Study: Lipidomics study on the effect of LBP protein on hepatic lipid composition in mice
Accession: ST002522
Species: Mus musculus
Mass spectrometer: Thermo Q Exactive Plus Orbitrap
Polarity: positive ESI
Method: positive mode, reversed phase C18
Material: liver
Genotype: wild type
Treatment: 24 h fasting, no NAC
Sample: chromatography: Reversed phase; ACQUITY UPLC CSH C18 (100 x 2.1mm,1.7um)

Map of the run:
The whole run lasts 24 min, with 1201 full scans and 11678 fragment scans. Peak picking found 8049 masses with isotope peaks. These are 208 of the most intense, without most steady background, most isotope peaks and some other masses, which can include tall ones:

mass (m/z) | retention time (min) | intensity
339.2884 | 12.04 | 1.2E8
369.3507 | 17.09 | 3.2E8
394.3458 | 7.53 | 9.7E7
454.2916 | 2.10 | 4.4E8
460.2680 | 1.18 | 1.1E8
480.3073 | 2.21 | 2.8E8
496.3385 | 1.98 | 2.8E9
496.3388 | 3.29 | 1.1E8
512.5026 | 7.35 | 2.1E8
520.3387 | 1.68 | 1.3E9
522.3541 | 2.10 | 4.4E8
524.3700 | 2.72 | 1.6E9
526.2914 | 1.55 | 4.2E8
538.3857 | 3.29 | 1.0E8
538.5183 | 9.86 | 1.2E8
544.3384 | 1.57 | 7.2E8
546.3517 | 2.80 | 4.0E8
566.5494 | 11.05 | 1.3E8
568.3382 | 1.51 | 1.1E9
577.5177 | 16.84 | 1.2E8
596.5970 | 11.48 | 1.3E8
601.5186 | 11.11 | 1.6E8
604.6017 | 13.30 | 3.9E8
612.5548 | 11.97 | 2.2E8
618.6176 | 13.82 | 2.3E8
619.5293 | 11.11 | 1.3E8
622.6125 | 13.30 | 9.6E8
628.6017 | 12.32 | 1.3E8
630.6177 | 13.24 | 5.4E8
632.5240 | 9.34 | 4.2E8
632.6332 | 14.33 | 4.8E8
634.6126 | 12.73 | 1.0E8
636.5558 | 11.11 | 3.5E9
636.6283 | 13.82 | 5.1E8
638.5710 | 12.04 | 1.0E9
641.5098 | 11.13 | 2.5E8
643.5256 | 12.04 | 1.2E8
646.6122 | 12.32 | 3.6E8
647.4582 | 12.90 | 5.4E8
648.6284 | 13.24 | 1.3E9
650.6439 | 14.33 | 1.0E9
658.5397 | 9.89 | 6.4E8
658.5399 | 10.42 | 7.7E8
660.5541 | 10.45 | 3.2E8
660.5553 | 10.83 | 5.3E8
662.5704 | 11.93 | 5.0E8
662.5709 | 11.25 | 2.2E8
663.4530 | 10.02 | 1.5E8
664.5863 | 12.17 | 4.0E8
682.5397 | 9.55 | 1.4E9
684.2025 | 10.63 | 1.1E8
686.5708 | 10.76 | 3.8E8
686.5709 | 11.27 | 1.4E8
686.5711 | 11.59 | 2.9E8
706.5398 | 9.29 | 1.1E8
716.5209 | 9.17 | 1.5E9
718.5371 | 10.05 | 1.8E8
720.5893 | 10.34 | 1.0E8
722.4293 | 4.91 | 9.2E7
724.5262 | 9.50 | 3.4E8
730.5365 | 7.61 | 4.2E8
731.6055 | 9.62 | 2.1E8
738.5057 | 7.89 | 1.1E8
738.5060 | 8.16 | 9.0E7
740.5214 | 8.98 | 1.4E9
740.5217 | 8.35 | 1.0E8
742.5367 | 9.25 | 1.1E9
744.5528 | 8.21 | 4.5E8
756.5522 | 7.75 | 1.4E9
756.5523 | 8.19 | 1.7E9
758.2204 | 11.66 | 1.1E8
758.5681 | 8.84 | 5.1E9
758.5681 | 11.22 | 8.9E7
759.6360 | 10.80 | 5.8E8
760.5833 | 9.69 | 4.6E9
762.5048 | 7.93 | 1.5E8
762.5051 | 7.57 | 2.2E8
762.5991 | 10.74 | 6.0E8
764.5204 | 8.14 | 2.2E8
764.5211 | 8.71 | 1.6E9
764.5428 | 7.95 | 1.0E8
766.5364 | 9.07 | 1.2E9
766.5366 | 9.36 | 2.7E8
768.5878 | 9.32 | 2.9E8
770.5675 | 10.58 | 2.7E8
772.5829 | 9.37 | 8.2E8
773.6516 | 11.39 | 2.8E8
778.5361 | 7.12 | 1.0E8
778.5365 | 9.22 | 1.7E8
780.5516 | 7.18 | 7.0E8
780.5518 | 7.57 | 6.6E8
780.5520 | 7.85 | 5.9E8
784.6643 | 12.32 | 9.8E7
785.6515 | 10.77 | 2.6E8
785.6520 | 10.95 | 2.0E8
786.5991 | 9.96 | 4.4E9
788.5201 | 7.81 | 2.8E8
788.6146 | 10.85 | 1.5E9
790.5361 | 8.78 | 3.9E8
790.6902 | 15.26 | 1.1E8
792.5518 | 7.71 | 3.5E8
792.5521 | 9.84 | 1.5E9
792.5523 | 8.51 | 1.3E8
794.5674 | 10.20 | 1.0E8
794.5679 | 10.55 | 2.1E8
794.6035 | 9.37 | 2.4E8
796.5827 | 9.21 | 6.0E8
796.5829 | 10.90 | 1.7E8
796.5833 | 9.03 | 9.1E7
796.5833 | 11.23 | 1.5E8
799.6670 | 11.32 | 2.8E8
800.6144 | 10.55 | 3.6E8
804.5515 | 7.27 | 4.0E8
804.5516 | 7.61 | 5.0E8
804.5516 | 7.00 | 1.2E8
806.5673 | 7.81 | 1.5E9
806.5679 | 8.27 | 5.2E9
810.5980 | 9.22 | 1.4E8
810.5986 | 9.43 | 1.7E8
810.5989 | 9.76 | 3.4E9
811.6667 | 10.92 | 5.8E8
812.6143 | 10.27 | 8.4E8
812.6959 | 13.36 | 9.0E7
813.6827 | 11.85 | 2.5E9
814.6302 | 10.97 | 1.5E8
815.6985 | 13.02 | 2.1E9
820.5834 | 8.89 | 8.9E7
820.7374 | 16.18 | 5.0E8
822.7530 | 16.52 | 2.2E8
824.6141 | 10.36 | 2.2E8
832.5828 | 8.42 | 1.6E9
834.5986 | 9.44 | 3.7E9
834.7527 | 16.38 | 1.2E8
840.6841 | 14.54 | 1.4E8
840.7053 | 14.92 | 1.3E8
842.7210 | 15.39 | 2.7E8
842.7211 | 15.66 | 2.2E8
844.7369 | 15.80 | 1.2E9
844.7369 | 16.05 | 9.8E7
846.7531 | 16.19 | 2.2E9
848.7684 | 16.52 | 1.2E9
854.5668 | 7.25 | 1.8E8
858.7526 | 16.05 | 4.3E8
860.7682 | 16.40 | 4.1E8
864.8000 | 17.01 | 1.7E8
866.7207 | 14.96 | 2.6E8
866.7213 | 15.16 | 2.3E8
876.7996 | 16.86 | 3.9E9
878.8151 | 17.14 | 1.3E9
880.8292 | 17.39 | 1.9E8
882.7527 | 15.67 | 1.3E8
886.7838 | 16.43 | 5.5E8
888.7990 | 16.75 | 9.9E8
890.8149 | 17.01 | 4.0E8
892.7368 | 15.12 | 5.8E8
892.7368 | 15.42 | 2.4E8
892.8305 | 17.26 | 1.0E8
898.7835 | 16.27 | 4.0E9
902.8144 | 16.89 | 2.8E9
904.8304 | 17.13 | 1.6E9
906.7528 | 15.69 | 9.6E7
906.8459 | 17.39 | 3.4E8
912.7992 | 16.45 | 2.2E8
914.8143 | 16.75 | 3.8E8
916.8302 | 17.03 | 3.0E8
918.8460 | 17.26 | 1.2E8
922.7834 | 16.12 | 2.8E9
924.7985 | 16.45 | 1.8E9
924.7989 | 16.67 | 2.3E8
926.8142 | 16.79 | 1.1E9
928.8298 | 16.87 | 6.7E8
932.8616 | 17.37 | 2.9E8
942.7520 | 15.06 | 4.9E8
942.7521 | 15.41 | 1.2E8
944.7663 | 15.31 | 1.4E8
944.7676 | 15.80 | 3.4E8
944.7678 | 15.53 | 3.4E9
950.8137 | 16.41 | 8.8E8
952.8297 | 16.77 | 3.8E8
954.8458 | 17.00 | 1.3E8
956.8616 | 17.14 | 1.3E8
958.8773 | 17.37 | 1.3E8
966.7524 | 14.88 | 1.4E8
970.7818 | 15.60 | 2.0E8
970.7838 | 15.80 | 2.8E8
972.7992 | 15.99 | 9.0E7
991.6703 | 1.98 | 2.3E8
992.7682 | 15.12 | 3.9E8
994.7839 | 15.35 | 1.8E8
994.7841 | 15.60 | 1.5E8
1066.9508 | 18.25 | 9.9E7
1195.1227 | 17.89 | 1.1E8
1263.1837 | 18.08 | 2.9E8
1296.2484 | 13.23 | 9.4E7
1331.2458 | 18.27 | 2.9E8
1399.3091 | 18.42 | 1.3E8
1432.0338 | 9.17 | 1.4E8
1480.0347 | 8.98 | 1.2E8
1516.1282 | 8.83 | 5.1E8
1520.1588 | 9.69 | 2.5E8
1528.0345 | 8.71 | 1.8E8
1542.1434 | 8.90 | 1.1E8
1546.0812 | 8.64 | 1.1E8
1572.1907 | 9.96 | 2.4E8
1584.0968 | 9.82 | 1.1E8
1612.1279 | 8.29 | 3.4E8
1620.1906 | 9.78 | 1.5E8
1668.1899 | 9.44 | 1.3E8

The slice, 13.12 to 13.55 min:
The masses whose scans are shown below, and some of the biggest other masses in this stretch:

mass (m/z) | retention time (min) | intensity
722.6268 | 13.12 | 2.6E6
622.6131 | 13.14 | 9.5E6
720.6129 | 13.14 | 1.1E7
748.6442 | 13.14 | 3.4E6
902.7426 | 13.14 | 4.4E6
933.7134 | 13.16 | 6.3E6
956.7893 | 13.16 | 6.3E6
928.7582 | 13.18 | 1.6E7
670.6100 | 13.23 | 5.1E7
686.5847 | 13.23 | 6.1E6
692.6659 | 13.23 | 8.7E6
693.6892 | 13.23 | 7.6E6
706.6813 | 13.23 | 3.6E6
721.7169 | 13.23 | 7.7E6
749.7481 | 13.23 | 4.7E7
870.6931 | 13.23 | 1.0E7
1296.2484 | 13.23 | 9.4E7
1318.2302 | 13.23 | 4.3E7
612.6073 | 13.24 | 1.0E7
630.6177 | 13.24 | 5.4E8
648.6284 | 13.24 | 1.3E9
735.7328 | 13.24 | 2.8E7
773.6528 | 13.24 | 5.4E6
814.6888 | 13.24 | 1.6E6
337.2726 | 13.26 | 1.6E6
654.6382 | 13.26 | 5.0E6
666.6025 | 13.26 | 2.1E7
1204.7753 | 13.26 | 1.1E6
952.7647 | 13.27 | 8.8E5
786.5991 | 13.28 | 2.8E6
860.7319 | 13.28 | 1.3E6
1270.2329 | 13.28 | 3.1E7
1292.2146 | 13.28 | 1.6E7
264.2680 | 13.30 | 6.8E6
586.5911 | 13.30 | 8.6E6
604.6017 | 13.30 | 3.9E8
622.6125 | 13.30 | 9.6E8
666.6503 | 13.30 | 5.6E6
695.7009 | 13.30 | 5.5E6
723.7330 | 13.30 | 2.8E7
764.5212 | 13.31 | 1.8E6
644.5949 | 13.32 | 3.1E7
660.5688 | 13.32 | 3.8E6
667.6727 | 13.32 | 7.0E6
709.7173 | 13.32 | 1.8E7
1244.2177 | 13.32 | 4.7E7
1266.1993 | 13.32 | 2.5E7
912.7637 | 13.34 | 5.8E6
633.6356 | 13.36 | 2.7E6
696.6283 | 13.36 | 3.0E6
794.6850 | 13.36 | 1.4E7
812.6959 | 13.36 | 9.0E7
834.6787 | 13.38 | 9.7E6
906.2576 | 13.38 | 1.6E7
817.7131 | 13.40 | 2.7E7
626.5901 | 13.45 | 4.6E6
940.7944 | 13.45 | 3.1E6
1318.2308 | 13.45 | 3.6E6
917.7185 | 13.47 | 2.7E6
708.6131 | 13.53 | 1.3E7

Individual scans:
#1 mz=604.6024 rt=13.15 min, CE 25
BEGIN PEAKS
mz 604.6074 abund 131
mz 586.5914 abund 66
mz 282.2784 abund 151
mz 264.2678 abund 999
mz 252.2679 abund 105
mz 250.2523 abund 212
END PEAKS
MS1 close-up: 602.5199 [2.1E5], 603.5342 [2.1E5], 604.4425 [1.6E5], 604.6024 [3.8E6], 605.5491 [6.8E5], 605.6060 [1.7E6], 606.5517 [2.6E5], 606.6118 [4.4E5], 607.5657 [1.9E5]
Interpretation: Ion formula C40H78NO2+; adduct and structure open. (p = 1.00). Class: Sphingolipids.
Annotated peaks: m/z 250.2523 C17H32N+; m/z 252.2679 C17H34N+; m/z 264.2678 C18H34N+; m/z 282.2784 C18H36NO+; m/z 586.5914 C40H76NO+ (H2O lost); m/z 604.6074 C40H78NO2+ (precursor)

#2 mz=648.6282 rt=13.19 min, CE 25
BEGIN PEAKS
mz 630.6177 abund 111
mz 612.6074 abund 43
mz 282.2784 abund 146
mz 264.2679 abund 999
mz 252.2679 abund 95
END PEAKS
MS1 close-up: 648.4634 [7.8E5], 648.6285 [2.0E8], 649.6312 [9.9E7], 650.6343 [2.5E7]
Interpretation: Lipid: Cer 18:1;O2/24:1 (C42H81NO3, [M+H]+). Double-bond positions are not determined.
Annotated peaks: m/z 252.2679 C17H34N+; m/z 264.2679 C18H34N+; m/z 282.2784 C18H36NO+; m/z 612.6074 C42H78NO+ (2 H2O lost); m/z 630.6177 C42H80NO2+ (H2O lost)

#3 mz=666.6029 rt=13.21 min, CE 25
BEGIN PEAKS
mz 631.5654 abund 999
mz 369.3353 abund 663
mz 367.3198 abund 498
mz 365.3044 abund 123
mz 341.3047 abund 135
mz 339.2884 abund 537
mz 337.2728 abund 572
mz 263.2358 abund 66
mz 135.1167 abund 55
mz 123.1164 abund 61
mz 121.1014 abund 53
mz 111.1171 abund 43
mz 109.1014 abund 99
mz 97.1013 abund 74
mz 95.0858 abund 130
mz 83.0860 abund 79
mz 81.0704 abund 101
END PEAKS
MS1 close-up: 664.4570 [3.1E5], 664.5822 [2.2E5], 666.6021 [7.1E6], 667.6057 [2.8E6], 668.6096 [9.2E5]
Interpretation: Level 3: DG 38:2 | C41H76O5 | [M+NH4]+.
Annotated peaks: m/z 81.0704 C6H9+; m/z 83.0860 C6H11+; m/z 95.0858 C7H11+; m/z 97.1013 C7H13+; m/z 109.1014 C8H13+; m/z 111.1171 C8H15+; m/z 121.1014 C9H13+; m/z 123.1164 C9H15+; m/z 135.1167 C10H15+; m/z 337.2728 C21H37O3+; m/z 339.2884 C21H39O3+; m/z 341.3047 C21H41O3+; m/z 365.3044 C23H41O3+; m/z 367.3198 C23H43O3+; m/z 369.3353 C23H45O3+; m/z 631.5654 C41H75O4+ (H2O + NH3 lost)

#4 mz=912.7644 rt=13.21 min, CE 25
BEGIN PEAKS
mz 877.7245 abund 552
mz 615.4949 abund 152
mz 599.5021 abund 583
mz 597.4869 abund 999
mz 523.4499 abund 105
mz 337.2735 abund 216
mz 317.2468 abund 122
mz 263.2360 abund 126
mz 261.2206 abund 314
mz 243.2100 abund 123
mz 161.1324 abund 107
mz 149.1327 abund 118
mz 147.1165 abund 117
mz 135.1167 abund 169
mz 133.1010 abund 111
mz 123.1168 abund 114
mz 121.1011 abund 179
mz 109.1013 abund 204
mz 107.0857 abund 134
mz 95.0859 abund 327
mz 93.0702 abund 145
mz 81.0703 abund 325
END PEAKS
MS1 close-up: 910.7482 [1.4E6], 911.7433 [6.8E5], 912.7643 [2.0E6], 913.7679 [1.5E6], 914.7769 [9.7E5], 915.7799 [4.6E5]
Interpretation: Ion formula C57H102NO7+; adduct and structure open. (p = 0.94). Class: Glycerolipids.
Annotated peaks: m/z 81.0703 C6H9+; m/z 93.0702 C7H9+; m/z 95.0859 C7H11+; m/z 107.0857 C8H11+; m/z 109.1013 C8H13+; m/z 121.1011 C9H13+; m/z 123.1168 C9H15+; m/z 133.1010 C10H13+; m/z 135.1167 C10H15+; m/z 147.1165 C11H15+; m/z 149.1327 C11H17+; m/z 161.1324 C12H17+; m/z 261.2206 C18H29O+; m/z 317.2468 C21H33O2+; m/z 337.2735 C21H37O3+; m/z 523.4499 C36H59O2+; m/z 597.4869 C39H65O4+; m/z 599.5021 C39H67O4+

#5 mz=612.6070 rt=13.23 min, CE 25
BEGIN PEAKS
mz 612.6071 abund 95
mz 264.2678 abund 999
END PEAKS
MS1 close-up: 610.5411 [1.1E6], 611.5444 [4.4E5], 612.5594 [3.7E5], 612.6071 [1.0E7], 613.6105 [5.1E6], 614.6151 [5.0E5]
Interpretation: Comes out with scan 2, and together they fit one molecule, C42H81NO3, as [M+H]+ there and [M+H-2H2O]+ here. That would make the ion C42H78NO+.
Annotated peaks: m/z 264.2678 C18H34N+; m/z 612.6071 C42H78NO+ (precursor)

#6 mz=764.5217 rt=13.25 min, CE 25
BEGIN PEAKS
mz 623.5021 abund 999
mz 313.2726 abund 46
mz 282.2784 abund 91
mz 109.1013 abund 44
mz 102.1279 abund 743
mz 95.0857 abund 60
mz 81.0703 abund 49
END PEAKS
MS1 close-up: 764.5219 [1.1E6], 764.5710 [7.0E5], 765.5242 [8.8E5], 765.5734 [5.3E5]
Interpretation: [M+H]+ of PE 38:6, C43H74NO8P (rule-based lipid annotation).
Annotated peaks: m/z 81.0703 C6H9+; m/z 95.0857 C7H11+; m/z 102.1279 C6H16N+; m/z 109.1013 C8H13+; m/z 282.2784 C18H36NO+

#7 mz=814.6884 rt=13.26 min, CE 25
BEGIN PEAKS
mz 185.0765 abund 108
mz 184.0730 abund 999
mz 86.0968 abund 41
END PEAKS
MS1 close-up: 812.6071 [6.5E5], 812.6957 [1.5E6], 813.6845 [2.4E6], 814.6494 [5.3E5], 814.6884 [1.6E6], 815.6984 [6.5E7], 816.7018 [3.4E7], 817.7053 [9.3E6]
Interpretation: Likely the lipid SM 42:2;O2 (C47H93N2O6P, [M+H]+). The selected precursor is its M+1 isotope peak. (p = 0.82)

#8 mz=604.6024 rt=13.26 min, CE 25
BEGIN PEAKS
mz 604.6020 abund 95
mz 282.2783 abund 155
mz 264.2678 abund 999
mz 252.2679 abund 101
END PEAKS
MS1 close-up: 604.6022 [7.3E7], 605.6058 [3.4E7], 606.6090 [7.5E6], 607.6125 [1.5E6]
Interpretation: Ion formula C40H78NO2+; adduct and structure open.

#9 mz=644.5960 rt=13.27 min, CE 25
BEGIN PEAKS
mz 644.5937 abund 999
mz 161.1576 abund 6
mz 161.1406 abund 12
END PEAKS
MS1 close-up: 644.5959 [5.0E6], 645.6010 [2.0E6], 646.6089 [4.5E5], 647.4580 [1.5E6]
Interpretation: Lipid Cer 40:1;O2 (C40H79NO3, [M+Na]+); chains and positions are not fixed. Another ion of the same compound would help confirm this. (p = 0.91)

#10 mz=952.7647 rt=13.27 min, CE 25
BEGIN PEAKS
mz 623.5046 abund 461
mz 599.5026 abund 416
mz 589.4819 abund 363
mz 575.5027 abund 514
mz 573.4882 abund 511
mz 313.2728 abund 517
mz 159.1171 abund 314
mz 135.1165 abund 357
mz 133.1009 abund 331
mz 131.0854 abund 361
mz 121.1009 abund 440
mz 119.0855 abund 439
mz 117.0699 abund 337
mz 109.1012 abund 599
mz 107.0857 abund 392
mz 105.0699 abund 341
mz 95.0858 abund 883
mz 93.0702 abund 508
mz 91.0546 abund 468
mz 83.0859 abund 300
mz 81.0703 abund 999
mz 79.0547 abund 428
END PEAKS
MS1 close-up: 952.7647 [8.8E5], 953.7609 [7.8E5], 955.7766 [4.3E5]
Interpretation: Low-mass fragments fit 159.1171 C12H15+, 135.1165 C10H15+, 133.1009 C10H13+, 131.0854 C10H11+, 121.1009 C9H13+, 119.0855 C9H11+, 117.0699 C9H9+, 109.1012 C8H13+, 107.0857 C8H11+, 105.0699 C8H9+, 95.0858 C7H11+, 93.0702 C7H9+, 91.0546 C7H7+, 83.0859 C6H11+, 81.0703 C6H9+, 79.0547 C6H7+. Often a marker: 91.0546 (benzyl or tropylium); isomers are possible.

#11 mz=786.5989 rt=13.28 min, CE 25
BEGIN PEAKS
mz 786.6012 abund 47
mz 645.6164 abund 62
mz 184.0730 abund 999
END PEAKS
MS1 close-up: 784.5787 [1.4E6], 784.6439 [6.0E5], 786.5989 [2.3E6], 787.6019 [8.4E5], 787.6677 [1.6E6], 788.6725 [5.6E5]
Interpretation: [M+H]+ of PC 36:2, C44H84NO8P (rule-based lipid annotation).
Annotated peaks: m/z 184.0730 C5H15NO4P+; m/z 645.6164 C43H81O3+; m/z 786.6012 C44H85NO8P+ (precursor)

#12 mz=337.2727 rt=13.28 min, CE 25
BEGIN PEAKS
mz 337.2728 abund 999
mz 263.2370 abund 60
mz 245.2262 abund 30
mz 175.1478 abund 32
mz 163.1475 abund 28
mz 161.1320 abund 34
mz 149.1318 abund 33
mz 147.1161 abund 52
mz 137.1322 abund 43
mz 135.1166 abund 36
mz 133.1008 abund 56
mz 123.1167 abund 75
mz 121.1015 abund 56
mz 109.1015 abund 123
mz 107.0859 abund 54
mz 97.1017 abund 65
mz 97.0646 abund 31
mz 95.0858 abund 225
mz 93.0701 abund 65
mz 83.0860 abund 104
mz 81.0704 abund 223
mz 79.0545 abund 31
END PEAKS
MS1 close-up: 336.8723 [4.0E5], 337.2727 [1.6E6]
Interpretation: Comes out with scan 3, which has this ion among its fragments, so it may be a piece broken off in the ion source. Going by this scan only: Ion formula C21H37O3+; adduct and structure open. May be an in-source fragment. (p = 1.00).
Annotated peaks: m/z 79.0545 C6H7+; m/z 81.0704 C6H9+; m/z 83.0860 C6H11+; m/z 93.0701 C7H9+; m/z 95.0858 C7H11+; m/z 97.0646 C6H9O+; m/z 97.1017 C7H13+; m/z 107.0859 C8H11+; m/z 109.1015 C8H13+; m/z 121.1015 C9H13+; m/z 123.1167 C9H15+; m/z 133.1008 C10H13+; m/z 135.1166 C10H15+; m/z 137.1322 C10H17+; m/z 149.1318 C11H17+; m/z 161.1320 C12H17+; m/z 163.1475 C12H19+; m/z 175.1478 C13H19+; m/z 245.2262 C18H29+ (C3H8O3 lost); m/z 263.2370 C18H31O+ (C3H6O2 lost); m/z 337.2728 C21H37O3+ (precursor)

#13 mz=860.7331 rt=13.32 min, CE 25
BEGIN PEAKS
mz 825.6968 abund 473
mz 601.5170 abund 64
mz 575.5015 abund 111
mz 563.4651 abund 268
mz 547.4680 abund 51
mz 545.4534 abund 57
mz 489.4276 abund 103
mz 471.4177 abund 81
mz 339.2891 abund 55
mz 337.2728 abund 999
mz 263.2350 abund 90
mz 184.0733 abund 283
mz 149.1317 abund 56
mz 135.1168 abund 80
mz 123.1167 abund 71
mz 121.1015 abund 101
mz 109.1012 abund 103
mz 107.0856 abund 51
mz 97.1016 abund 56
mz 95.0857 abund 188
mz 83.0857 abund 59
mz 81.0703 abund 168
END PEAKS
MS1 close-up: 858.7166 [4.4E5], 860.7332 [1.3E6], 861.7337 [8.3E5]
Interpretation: Precursor loses H2O + NH3 to 825.6968. Low-mass fragments fit 135.1168 C10H15+, 123.1167 C9H15+, 121.1015 C9H13+, 109.1012 C8H13+, 107.0856 C8H11+, 97.1016 C7H13+, 95.0857 C7H11+, 83.0857 C6H11+, 81.0703 C6H9+. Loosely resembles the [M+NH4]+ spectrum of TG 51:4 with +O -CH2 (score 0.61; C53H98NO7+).

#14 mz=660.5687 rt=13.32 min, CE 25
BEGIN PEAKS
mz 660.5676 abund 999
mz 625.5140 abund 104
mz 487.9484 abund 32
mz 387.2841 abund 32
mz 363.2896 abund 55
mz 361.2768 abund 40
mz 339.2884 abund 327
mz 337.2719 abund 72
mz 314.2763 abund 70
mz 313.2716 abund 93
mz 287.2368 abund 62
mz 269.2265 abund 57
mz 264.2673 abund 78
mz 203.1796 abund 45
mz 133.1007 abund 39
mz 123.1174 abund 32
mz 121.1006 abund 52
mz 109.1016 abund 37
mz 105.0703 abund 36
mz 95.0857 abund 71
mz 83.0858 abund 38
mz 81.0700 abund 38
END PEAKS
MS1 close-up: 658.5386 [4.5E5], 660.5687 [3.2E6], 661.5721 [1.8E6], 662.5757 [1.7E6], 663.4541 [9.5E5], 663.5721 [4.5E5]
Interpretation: Elutes with scan 9, and together they fit one molecule, C40H79NO3, as [M+Na]+ there and [M+K]+ here. A weak lead: Cer 40:1;O2, C40H79NO3, [M+K]+. Another ion of the same compound would help confirm this. (p = 0.50).
Annotated peaks: m/z 81.0700 C6H9+; m/z 83.0858 C6H11+; m/z 95.0857 C7H11+; m/z 105.0703 C8H9+; m/z 109.1016 C8H13+; m/z 121.1006 C9H13+; m/z 123.1174 C9H15+; m/z 133.1007 C10H13+; m/z 203.1796 C15H23+; m/z 269.2265 C20H29+; m/z 287.2368 C20H31O+; m/z 339.2884 C21H39O3+; m/z 660.5676 C40H79KNO3+ (precursor)

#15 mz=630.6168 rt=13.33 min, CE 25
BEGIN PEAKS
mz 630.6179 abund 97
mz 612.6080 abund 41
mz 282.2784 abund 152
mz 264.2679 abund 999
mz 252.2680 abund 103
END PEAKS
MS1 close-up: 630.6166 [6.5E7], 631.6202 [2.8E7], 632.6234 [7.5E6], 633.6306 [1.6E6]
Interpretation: Elutes with scan 2, and together they fit one molecule, C42H81NO3, as [M+H]+ there and [M+H-H2O]+ here. So this ion is probably C42H80NO2+.
Annotated peaks: m/z 252.2680 C17H34N+; m/z 264.2679 C18H34N+; m/z 282.2784 C18H36NO+; m/z 612.6080 C42H78NO+ (H2O lost); m/z 630.6179 C42H80NO2+ (precursor)

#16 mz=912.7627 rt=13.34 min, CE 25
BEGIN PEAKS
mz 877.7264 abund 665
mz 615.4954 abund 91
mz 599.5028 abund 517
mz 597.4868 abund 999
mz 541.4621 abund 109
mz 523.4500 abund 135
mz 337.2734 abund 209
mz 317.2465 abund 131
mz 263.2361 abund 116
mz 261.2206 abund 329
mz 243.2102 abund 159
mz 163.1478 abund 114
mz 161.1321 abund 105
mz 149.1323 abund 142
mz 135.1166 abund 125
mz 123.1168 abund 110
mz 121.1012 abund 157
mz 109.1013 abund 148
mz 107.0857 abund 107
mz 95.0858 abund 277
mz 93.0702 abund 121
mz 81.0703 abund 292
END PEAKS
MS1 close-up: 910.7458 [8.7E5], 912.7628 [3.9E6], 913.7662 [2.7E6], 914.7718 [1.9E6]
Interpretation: Tentative composition C57H102NO7+.
Annotated peaks: m/z 81.0703 C6H9+; m/z 93.0702 C7H9+; m/z 95.0858 C7H11+; m/z 107.0857 C8H11+; m/z 109.1013 C8H13+; m/z 121.1012 C9H13+; m/z 123.1168 C9H15+; m/z 135.1166 C10H15+; m/z 149.1323 C11H17+; m/z 161.1321 C12H17+; m/z 163.1478 C12H19+; m/z 243.2102 C18H27+; m/z 261.2206 C18H29O+; m/z 337.2734 C21H37O3+; m/z 523.4500 C36H59O2+; m/z 541.4621 C36H61O3+; m/z 597.4868 C39H65O4+; m/z 599.5028 C39H67O4+; m/z 877.7264 C57H97O6+ (H2O + NH3 lost)

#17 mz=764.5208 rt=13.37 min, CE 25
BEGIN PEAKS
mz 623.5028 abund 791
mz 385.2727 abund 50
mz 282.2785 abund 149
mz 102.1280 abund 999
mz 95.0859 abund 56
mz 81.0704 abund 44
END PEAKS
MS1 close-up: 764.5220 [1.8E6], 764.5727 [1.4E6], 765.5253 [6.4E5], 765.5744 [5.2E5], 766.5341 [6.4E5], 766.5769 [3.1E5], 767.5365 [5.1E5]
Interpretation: PE 38:6, C43H74NO8P, [M+H]+; phosphatidylethanolamine by its class-specific fragments.
Annotated peaks: m/z 81.0704 C6H9+; m/z 95.0859 C7H11+; m/z 102.1280 C6H16N+; m/z 282.2785 C18H36NO+

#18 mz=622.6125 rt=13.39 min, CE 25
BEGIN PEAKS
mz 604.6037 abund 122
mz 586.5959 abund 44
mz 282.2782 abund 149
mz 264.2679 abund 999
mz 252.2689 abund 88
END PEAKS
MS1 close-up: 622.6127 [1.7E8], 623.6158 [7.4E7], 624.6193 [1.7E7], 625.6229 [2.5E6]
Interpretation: Appears at about the same time as scan 9, and the two masses fit one molecule, C40H79NO3, as [M+Na]+ there and [M+H]+ here. The fragments point to ceramide: Cer 18:1;O2/22:0, C40H79NO3, [M+H]+.
Annotated peaks: m/z 252.2689 C17H34N+; m/z 264.2679 C18H34N+; m/z 586.5959 C40H76NO+ (2 H2O lost); m/z 604.6037 C40H78NO2+ (H2O lost)

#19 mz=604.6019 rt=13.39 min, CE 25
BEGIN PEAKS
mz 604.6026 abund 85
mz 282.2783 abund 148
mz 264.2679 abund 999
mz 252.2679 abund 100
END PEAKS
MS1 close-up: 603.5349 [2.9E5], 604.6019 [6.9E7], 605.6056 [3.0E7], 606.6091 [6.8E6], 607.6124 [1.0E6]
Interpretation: Ion formula C40H78NO2+; adduct and structure open. (p = 1.00). Class: Sphingolipids.
Annotated peaks: m/z 252.2679 C17H34N+; m/z 264.2679 C18H34N+; m/z 282.2783 C18H36NO+; m/z 604.6026 C40H78NO2+ (precursor)

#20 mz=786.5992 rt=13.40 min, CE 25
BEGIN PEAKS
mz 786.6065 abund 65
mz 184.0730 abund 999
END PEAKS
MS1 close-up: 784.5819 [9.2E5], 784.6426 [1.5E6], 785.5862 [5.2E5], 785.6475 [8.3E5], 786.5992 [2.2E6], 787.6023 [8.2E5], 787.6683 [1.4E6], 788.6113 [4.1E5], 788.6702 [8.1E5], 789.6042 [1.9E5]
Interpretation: Level 3: PC 36:2 | C44H84NO8P | [M+H]+.
Annotated peaks: m/z 184.0730 C5H15NO4P+; m/z 786.6065 C44H85NO8P+ (precursor)

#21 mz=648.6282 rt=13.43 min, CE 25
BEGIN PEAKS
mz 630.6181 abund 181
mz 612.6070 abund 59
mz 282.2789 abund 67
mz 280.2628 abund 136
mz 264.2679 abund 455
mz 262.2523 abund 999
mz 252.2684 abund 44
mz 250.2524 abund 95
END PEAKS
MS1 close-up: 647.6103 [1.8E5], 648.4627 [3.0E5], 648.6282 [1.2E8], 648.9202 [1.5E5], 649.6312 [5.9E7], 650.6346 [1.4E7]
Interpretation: Level 3: Cer 42:2;O2 | C42H81NO3 | [M+H]+. Sum composition; the individual chains are not resolved.
Annotated peaks: m/z 250.2524 C17H32N+; m/z 252.2684 C17H34N+; m/z 262.2523 C18H32N+; m/z 264.2679 C18H34N+; m/z 280.2628 C18H34NO+; m/z 282.2789 C18H36NO+; m/z 612.6070 C42H78NO+ (2 H2O lost); m/z 630.6181 C42H80NO2+ (H2O lost)

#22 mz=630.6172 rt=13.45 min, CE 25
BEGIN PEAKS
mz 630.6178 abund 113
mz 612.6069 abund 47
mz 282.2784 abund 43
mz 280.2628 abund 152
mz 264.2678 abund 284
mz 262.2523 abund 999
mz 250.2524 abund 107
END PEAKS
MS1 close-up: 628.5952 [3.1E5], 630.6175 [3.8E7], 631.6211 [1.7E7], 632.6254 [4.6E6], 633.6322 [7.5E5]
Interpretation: This mass peaks at the same time as that of scan 2, and the two masses fit one molecule, C42H81NO3, as [M+H]+ there and [M+H-H2O]+ here. The ion is then C42H80NO2+.
Annotated peaks: m/z 250.2524 C17H32N+; m/z 262.2523 C18H32N+; m/z 280.2628 C18H34NO+; m/z 282.2784 C18H36NO+; m/z 612.6069 C42H78NO+ (H2O lost); m/z 630.6178 C42H80NO2+ (precursor)

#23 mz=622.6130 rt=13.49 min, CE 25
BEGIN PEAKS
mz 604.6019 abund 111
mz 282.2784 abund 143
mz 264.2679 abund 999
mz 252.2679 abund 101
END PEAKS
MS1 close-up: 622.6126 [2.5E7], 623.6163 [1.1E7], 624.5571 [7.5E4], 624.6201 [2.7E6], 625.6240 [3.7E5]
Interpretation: This mass peaks at the same time as that of scan 9, and the two masses fit one molecule, C40H79NO3, as [M+Na]+ there and [M+H]+ here. The fragments point to ceramide: Cer 18:1;O2/22:0, C40H79NO3, [M+H]+.
Annotated peaks: m/z 252.2679 C17H34N+; m/z 264.2679 C18H34N+; m/z 282.2784 C18H36NO+; m/z 604.6019 C40H78NO2+ (H2O lost)

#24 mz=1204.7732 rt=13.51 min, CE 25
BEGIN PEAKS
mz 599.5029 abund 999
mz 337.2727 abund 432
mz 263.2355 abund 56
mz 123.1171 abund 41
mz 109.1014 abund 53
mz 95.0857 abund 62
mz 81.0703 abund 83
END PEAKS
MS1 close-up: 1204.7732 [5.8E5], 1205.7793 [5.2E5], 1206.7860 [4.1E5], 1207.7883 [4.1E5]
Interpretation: Low-mass fragments fit 109.1014 C8H13+, 95.0857 C7H11+, 81.0703 C6H9+.

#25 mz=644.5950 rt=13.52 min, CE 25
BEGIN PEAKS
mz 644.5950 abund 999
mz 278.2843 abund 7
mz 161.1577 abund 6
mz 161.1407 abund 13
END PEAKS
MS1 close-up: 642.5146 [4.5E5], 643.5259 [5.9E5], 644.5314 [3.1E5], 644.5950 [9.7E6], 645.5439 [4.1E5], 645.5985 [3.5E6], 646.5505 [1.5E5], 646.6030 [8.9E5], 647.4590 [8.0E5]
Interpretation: A weak lead: Cer 40:1;O2, C40H79NO3, [M+Na]+. This scan alone may not settle the call. (p = 0.68).
Annotated peaks: m/z 278.2843 C19H36N+; m/z 644.5950 C40H79NNaO3+ (precursor)

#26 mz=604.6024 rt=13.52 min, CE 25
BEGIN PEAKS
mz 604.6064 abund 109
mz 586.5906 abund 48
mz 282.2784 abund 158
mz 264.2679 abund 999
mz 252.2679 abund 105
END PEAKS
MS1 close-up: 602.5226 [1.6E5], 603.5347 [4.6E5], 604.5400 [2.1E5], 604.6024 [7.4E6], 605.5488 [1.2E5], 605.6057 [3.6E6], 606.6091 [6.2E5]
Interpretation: Fragments are those of a ceramide. Mass fits Cer 18:1;O2/22:0, C40H79NO3, as [M+H-H2O]+. Double-bond positions are not determined.
Annotated peaks: m/z 252.2679 C17H34N+; m/z 264.2679 C18H34N+; m/z 282.2784 C18H36NO+; m/z 586.5906 C40H76NO+ (H2O lost); m/z 604.6064 C40H78NO2+ (precursor)

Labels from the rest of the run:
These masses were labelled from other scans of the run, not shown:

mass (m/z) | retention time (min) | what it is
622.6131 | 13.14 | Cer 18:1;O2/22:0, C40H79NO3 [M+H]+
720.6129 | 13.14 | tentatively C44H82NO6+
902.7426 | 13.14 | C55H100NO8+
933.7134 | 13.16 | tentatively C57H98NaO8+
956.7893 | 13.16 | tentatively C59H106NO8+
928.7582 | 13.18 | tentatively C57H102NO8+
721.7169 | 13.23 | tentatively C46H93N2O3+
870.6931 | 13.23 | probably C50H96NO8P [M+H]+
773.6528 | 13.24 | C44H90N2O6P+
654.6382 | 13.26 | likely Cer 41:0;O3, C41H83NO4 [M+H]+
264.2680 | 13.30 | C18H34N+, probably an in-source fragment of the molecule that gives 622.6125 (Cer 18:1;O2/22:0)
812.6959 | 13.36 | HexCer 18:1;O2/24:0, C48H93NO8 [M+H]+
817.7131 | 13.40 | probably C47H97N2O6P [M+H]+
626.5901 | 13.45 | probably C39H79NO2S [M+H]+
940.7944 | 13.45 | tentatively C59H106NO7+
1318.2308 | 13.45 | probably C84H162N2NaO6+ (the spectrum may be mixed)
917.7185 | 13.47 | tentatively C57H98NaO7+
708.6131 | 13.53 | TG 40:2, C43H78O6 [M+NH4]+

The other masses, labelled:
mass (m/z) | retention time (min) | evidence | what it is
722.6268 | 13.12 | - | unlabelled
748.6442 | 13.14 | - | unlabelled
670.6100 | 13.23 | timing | probably [M+Na]+ of the molecule that gives 648.6284 (Cer 18:1;O2/24:1)
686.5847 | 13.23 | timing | probably [M+K]+ of the molecule that gives 648.6284 (Cer 18:1;O2/24:1)
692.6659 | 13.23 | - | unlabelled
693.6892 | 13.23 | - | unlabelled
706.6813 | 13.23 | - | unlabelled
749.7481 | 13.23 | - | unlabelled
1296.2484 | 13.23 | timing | probably [2M+H]+ of the molecule that gives 648.6284 (Cer 18:1;O2/24:1)
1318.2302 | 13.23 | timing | probably [2M+Na]+ of the molecule that gives 648.6284 (Cer 18:1;O2/24:1)
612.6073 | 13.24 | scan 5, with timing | probably [M+H-2H2O]+ of the molecule that gives 648.6284 (Cer 18:1;O2/24:1)
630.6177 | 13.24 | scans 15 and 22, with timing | probably [M+H-H2O]+ of the molecule that gives 648.6284 (Cer 18:1;O2/24:1)
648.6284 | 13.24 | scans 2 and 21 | Cer 18:1;O2/24:1, C42H81NO3 [M+H]+
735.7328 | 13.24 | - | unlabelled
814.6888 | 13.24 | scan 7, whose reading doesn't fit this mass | unlabelled
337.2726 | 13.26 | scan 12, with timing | C21H37O3+, probably an in-source fragment of the molecule that gives 666.6025 (DG 38:2)
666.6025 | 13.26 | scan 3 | DG 38:2, C41H76O5 [M+NH4]+
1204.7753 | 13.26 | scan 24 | unlabelled
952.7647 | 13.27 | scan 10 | unlabelled
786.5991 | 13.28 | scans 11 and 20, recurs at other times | PC 36:2, C44H84NO8P [M+H]+ (perhaps background, or a peak's tail)
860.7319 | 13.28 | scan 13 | unlabelled
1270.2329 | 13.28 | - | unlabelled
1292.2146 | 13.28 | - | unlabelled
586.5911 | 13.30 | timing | probably [M+H-2H2O]+ of the molecule that gives 622.6125 (Cer 18:1;O2/22:0)
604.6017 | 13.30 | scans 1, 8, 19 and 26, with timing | probably [M+H-H2O]+ of the molecule that gives 622.6125 (Cer 18:1;O2/22:0)
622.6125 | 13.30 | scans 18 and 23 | Cer 18:1;O2/22:0, C40H79NO3 [M+H]+
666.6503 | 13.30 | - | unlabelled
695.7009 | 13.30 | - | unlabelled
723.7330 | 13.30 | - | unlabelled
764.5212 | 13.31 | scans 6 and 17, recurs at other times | PE 38:6, C43H74NO8P [M+H]+ (perhaps background, or a peak's tail)
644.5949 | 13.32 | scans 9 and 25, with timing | probably [M+Na]+ of the molecule that gives 622.6125 (Cer 18:1;O2/22:0)
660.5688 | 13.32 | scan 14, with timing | probably [M+K]+ of the molecule that gives 622.6125 (Cer 18:1;O2/22:0)
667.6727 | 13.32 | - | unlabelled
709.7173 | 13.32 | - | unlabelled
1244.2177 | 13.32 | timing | probably [2M+H]+ of the molecule that gives 622.6125 (Cer 18:1;O2/22:0)
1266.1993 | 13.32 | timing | probably [2M+Na]+ of the molecule that gives 622.6125 (Cer 18:1;O2/22:0)
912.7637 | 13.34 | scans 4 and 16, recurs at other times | C57H102NO7+ (perhaps background, or a peak's tail)
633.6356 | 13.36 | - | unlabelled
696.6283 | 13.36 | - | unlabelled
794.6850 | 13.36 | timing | probably [M+H-H2O]+ of the molecule that gives 812.6959 (HexCer 18:1;O2/24:0)
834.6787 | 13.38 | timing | probably [M+Na]+ of the molecule that gives 812.6959 (HexCer 18:1;O2/24:0)
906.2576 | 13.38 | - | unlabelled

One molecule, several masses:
- At 13.24 min, 7 masses probably come from one molecule, Cer 18:1;O2/24:1 (C42H81NO3): 648.6284 [M+H]+, 670.6100 [M+Na]+, 686.5847 [M+K]+, 630.6177 [M+H-H2O]+, 612.6073 [M+H-2H2O]+, 1296.2484 [2M+H]+ and 1318.2302 [2M+Na]+.
- At 13.26 min, 2 masses probably come from one molecule, DG 38:2 (C41H76O5): 666.6025 [M+NH4]+ and 337.2726 fragment.
- At 13.30 min, 8 masses probably come from one molecule, Cer 18:1;O2/22:0 (C40H79NO3): 622.6125 [M+H]+, 644.5949 [M+Na]+, 660.5688 [M+K]+, 604.6017 [M+H-H2O]+, 586.5911 [M+H-2H2O]+, 1244.2177 [2M+H]+, 1266.1993 [2M+Na]+ and 264.2680 fragment.
- At 13.36 min, 3 masses probably come from one molecule, HexCer 18:1;O2/24:0 (C48H93NO8): 812.6959 [M+H]+, 834.6787 [M+Na]+ and 794.6850 [M+H-H2O]+.